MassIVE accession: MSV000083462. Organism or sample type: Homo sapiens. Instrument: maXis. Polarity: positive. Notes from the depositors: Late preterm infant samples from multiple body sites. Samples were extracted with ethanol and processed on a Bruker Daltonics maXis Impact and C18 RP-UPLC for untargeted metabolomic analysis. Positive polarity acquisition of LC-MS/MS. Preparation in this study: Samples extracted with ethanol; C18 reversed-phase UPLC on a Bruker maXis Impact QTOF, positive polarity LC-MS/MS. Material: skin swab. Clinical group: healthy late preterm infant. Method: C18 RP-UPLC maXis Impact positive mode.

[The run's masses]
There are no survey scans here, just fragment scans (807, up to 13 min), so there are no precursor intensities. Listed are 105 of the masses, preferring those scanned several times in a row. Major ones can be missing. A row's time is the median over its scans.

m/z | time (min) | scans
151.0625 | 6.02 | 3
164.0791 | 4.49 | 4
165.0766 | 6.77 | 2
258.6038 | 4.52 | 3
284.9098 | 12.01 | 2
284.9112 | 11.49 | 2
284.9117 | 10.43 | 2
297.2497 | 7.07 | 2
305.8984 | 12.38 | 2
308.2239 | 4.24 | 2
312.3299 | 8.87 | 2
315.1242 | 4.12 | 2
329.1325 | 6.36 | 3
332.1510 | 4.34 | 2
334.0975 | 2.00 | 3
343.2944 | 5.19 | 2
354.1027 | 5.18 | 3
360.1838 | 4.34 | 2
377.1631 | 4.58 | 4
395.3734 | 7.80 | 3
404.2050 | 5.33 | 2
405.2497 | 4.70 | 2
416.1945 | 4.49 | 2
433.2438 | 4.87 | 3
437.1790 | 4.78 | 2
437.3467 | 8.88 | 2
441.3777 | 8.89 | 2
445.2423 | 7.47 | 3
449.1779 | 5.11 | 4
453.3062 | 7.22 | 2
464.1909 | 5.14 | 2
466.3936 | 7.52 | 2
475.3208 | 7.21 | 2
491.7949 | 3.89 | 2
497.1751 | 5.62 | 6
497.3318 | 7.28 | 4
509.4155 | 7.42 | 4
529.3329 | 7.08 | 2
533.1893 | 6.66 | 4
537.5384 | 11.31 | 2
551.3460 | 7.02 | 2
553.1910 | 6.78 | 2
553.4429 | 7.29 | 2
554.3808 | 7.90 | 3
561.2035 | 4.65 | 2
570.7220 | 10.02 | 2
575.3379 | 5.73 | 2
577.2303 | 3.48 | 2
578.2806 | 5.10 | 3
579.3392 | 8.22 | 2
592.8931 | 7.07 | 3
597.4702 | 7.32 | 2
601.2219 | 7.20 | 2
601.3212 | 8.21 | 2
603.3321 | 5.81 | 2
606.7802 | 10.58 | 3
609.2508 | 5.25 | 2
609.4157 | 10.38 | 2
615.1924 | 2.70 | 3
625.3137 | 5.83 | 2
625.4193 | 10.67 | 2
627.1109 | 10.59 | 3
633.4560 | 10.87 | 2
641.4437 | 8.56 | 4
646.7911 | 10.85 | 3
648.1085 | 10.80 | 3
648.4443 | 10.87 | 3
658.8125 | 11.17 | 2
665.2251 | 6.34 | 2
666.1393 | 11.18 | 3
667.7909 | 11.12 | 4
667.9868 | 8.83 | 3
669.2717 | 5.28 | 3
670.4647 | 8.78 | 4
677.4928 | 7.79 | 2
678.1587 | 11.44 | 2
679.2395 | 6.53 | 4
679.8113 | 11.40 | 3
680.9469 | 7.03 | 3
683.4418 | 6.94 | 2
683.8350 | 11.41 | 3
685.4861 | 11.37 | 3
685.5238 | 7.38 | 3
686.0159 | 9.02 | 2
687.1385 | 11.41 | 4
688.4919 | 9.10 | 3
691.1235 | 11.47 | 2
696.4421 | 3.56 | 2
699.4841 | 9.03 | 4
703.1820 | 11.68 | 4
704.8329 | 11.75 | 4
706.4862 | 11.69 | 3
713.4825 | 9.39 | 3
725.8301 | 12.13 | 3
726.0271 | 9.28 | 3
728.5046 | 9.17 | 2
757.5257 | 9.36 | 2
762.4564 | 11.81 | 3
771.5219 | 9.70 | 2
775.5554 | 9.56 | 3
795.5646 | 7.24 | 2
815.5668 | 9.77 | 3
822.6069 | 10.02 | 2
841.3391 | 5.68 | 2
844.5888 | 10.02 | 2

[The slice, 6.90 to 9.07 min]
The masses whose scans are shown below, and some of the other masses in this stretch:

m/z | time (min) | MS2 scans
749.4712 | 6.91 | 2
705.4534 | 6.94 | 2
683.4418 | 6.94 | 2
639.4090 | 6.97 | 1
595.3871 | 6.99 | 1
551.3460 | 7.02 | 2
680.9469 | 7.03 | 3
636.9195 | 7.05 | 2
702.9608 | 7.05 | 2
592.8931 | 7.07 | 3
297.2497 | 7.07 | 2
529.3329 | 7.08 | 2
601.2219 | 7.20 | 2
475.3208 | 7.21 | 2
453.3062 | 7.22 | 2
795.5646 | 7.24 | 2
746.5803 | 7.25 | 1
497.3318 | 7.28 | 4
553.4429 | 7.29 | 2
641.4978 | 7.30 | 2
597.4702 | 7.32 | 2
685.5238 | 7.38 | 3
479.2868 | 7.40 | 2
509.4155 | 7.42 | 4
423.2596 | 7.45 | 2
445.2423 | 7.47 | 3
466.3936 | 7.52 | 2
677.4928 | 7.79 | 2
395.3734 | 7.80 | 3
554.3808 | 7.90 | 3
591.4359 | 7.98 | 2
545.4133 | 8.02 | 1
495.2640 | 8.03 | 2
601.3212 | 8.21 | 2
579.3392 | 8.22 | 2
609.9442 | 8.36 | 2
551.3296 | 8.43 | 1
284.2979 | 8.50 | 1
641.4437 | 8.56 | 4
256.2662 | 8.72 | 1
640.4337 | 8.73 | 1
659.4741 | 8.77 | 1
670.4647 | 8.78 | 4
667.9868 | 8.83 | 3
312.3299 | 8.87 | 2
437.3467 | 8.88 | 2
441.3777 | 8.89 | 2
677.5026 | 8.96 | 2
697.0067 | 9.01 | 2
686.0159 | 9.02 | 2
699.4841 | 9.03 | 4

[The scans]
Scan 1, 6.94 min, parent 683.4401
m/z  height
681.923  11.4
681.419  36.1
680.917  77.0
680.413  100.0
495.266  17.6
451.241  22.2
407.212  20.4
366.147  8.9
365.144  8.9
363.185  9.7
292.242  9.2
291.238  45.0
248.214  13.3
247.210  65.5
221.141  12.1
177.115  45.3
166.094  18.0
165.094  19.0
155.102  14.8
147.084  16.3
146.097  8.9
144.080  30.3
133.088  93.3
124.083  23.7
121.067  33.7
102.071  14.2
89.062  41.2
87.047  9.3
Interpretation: Best ion formula, uncertain: C35H64NaO11+. This scan alone may not settle the call.

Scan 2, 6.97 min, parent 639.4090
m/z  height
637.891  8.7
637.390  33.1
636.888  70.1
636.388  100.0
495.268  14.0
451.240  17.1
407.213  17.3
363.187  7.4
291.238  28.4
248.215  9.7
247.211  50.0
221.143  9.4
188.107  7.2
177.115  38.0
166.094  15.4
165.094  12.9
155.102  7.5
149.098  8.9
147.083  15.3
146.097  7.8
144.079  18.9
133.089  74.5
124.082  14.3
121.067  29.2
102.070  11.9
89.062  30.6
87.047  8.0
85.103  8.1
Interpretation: Best ion formula, uncertain: C33H60NaO10+. This scan alone may not settle the call.

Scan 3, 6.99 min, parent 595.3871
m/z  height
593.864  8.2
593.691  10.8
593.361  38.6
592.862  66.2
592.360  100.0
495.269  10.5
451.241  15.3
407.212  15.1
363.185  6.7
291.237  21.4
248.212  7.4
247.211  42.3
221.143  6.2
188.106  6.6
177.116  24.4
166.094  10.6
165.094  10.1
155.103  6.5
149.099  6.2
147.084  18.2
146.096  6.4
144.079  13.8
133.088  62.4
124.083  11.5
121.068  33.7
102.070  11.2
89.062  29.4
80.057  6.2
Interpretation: Best ion formula, uncertain: C31H56NaO9+. This scan alone may not settle the call.

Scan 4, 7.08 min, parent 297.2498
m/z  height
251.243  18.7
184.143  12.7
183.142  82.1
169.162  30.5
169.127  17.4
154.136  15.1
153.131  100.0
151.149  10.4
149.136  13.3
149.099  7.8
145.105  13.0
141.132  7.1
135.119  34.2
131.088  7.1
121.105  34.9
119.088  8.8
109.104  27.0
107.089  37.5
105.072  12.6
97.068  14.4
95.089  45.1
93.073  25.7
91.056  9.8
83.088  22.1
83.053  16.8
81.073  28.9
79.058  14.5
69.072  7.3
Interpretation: Precursor loses CH2O2 to 251.243.

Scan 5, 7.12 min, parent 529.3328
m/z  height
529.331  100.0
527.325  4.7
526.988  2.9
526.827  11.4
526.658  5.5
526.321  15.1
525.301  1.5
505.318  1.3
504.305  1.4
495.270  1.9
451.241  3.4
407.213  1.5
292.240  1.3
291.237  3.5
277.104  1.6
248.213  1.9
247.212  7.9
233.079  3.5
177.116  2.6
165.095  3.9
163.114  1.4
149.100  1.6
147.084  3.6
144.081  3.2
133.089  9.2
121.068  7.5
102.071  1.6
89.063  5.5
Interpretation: Best ion formula, uncertain: C26H51NaO7P+. This ion alone may not settle the call.

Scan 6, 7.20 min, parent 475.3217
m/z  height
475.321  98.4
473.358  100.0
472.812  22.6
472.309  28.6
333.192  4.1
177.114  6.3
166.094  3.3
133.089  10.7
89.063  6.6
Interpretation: Best ion formula, uncertain: C27H43N2O5+. This spectrum alone may not be enough to confirm it. Some main peaks are unassigned, so the spectrum may be mixed.

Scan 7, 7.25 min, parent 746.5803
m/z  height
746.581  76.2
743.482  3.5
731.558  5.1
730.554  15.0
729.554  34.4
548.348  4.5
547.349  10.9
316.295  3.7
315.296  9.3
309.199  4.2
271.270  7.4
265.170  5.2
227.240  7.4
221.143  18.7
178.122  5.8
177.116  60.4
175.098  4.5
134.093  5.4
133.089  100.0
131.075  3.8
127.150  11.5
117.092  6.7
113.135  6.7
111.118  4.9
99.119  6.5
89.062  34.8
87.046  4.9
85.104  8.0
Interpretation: Precursor loses NH3 to 729.554. By mass alone: 127.150 C9H19+.

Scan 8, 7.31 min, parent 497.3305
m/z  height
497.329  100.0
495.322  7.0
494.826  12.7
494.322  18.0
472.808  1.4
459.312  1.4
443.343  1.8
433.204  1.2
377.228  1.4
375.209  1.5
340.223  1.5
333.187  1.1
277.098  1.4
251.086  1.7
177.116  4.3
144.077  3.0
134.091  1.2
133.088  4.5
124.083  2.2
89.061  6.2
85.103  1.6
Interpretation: By mass alone: 89.061 C4H9O2+, 85.103 C6H13+. Commonly read as 89.061 (polyethylene glycol unit), though other structures fit.

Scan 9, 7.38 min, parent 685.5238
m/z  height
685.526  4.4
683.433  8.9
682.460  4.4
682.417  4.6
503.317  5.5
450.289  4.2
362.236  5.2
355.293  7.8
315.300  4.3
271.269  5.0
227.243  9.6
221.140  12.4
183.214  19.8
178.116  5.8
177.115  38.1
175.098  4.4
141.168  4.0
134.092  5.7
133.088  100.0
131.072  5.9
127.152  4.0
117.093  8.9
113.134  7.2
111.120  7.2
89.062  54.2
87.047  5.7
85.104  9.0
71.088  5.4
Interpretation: By mass alone: 117.093 C6H13O2+, 113.134 C8H17+, 89.062 C4H9O2+. Commonly read as 89.062 (polyethylene glycol unit), though other structures fit.

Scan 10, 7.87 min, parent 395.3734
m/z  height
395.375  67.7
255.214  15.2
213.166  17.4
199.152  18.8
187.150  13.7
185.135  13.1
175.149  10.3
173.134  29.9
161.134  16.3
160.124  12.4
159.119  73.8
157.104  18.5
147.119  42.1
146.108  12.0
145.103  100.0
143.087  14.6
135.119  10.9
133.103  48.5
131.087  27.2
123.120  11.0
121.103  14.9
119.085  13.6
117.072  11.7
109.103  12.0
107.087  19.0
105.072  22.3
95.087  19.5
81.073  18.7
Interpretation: By mass alone: 135.119 C10H15+, 121.103 C9H13+, 109.103 C8H13+, 107.087 C8H11+, 95.087 C7H11+.

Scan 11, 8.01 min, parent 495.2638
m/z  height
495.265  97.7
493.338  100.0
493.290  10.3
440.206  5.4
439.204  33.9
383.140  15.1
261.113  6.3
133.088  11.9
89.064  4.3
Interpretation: Best ion formula, uncertain: C30H40O4P+. This scan alone may not settle the call.

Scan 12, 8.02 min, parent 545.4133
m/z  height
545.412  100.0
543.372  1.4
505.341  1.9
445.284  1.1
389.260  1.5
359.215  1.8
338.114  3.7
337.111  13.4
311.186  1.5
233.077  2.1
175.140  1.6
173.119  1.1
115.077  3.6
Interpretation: Best ion formula, uncertain: C32H58NaO5+. This ion alone may not settle the call.

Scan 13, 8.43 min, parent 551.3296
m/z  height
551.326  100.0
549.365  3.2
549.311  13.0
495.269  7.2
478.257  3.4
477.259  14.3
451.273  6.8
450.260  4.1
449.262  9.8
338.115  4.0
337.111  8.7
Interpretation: Ion C33H44FN2O4+, likely [M+H]+ of C33H43FN2O4; structure open. This scan alone may not settle the call.
Ranked candidates for C33H43FN2O4 [M+H]+:
  Cc1nc2c(cc(C3CCC(C)(C)CC3)n2C)c(-c2cc(F)c3c(c2C)CCCO3)c1C(OC(C)(C)C)C(=O)O (0.27)
  not listed (0.73)
Fragment ions:
  m/z 551.326 precursor
  m/z 495.269 C29H36FN2O4+ (loss of C4H8)
  m/z 477.259 C29H34FN2O3+ (loss of C4H10O)

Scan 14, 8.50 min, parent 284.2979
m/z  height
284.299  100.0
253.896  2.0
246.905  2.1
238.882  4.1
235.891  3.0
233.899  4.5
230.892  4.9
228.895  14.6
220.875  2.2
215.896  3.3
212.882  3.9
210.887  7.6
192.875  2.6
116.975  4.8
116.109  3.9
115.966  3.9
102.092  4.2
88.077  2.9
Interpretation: Likely inorganic or metal-containing ion.

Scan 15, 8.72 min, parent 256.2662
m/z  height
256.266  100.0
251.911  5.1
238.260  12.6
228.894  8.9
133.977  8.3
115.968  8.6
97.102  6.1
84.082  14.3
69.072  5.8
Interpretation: The ion is C16H34NO+. This scan alone may not settle the call.

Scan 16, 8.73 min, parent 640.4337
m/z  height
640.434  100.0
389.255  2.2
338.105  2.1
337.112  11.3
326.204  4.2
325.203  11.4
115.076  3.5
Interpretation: Tentative formulas, best first: C35H63NO7P+, score 0.32.

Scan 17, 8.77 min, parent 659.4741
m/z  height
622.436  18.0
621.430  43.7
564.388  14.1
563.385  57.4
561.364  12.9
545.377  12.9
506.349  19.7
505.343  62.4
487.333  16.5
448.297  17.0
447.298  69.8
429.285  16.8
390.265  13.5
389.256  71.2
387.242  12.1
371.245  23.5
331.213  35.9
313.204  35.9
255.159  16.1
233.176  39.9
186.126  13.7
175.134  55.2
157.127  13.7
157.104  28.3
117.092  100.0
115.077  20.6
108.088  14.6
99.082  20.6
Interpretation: Tentative formulas, best first: C36H67O10+, score 0.41.

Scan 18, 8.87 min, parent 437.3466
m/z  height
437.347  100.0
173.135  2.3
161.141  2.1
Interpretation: Best ion formula, uncertain: C30H45O2+. This scan alone may not settle the call.

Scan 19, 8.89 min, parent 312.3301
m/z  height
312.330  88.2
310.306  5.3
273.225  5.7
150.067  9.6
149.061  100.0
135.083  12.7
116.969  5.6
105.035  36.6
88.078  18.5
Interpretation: Best ion formula, uncertain: C20H42NO+. This scan alone may not settle the call. Some main peaks are unassigned, so the spectrum may be mixed.

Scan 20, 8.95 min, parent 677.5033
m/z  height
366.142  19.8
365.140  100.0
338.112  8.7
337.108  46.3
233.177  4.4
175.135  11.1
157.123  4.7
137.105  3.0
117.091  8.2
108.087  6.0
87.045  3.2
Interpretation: Best ion formula, uncertain: C37H70N2NaO7+. This scan alone may not settle the call.

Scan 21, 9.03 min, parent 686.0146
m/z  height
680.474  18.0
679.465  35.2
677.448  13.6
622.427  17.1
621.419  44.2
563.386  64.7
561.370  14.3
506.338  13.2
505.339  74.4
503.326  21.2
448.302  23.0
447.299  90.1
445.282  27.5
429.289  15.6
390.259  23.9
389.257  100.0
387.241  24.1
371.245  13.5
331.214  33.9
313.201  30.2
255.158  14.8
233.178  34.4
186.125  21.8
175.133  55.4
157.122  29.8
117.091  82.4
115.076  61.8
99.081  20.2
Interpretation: No confident match or formula.

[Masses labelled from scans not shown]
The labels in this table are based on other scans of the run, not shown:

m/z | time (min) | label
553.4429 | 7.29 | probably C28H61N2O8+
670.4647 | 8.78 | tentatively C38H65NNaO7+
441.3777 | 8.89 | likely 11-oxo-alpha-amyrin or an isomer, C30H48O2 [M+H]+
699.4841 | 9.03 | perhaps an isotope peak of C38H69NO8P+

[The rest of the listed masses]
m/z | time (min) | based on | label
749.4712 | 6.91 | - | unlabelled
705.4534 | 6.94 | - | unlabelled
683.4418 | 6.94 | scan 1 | tentatively C35H64NaO11+
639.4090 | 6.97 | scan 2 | tentatively C33H60NaO10+
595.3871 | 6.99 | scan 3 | tentatively C31H56NaO9+
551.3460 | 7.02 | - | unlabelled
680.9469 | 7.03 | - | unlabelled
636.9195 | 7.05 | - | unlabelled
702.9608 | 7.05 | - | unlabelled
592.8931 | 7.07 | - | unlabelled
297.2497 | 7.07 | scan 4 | unlabelled
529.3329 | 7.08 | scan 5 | tentatively C26H51NaO7P+
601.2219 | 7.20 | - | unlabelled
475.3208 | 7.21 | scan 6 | tentatively C27H43N2O5+ (the spectrum may be mixed)
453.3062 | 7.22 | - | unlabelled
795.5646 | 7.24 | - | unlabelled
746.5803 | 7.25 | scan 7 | unlabelled
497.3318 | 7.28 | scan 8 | unlabelled
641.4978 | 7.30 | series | likely a PEG-type polymer or detergent, one of a series 44.026 Da apart in neutral mass
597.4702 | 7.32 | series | likely a PEG-type polymer or detergent, one of a series 44.026 Da apart in neutral mass
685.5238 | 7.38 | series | likely a PEG-type polymer or detergent, one of a series 44.026 Da apart in neutral mass
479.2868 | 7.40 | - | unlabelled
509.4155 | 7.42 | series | likely a PEG-type polymer or detergent, one of a series 44.026 Da apart in neutral mass
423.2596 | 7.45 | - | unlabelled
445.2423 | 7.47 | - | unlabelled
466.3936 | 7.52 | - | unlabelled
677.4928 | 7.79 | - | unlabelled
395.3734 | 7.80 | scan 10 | unlabelled
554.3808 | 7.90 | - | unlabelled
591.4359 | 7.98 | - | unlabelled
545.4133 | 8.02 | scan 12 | tentatively C32H58NaO5+
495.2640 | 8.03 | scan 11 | tentatively C30H40O4P+
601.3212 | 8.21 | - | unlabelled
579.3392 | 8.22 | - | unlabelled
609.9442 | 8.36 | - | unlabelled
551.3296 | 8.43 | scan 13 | probably C33H43FN2O4 [M+H]+
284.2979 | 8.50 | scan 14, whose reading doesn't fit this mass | unlabelled
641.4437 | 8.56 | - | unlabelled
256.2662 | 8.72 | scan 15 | probably C16H34NO+
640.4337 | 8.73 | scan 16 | unlabelled
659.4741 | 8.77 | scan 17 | unlabelled
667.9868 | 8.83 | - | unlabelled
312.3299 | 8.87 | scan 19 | tentatively C20H42NO+ (the spectrum may be mixed)
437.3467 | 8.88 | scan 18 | tentatively C30H45O2+
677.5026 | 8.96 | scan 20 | tentatively C37H70N2NaO7+
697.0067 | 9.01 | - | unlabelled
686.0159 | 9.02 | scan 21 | unlabelled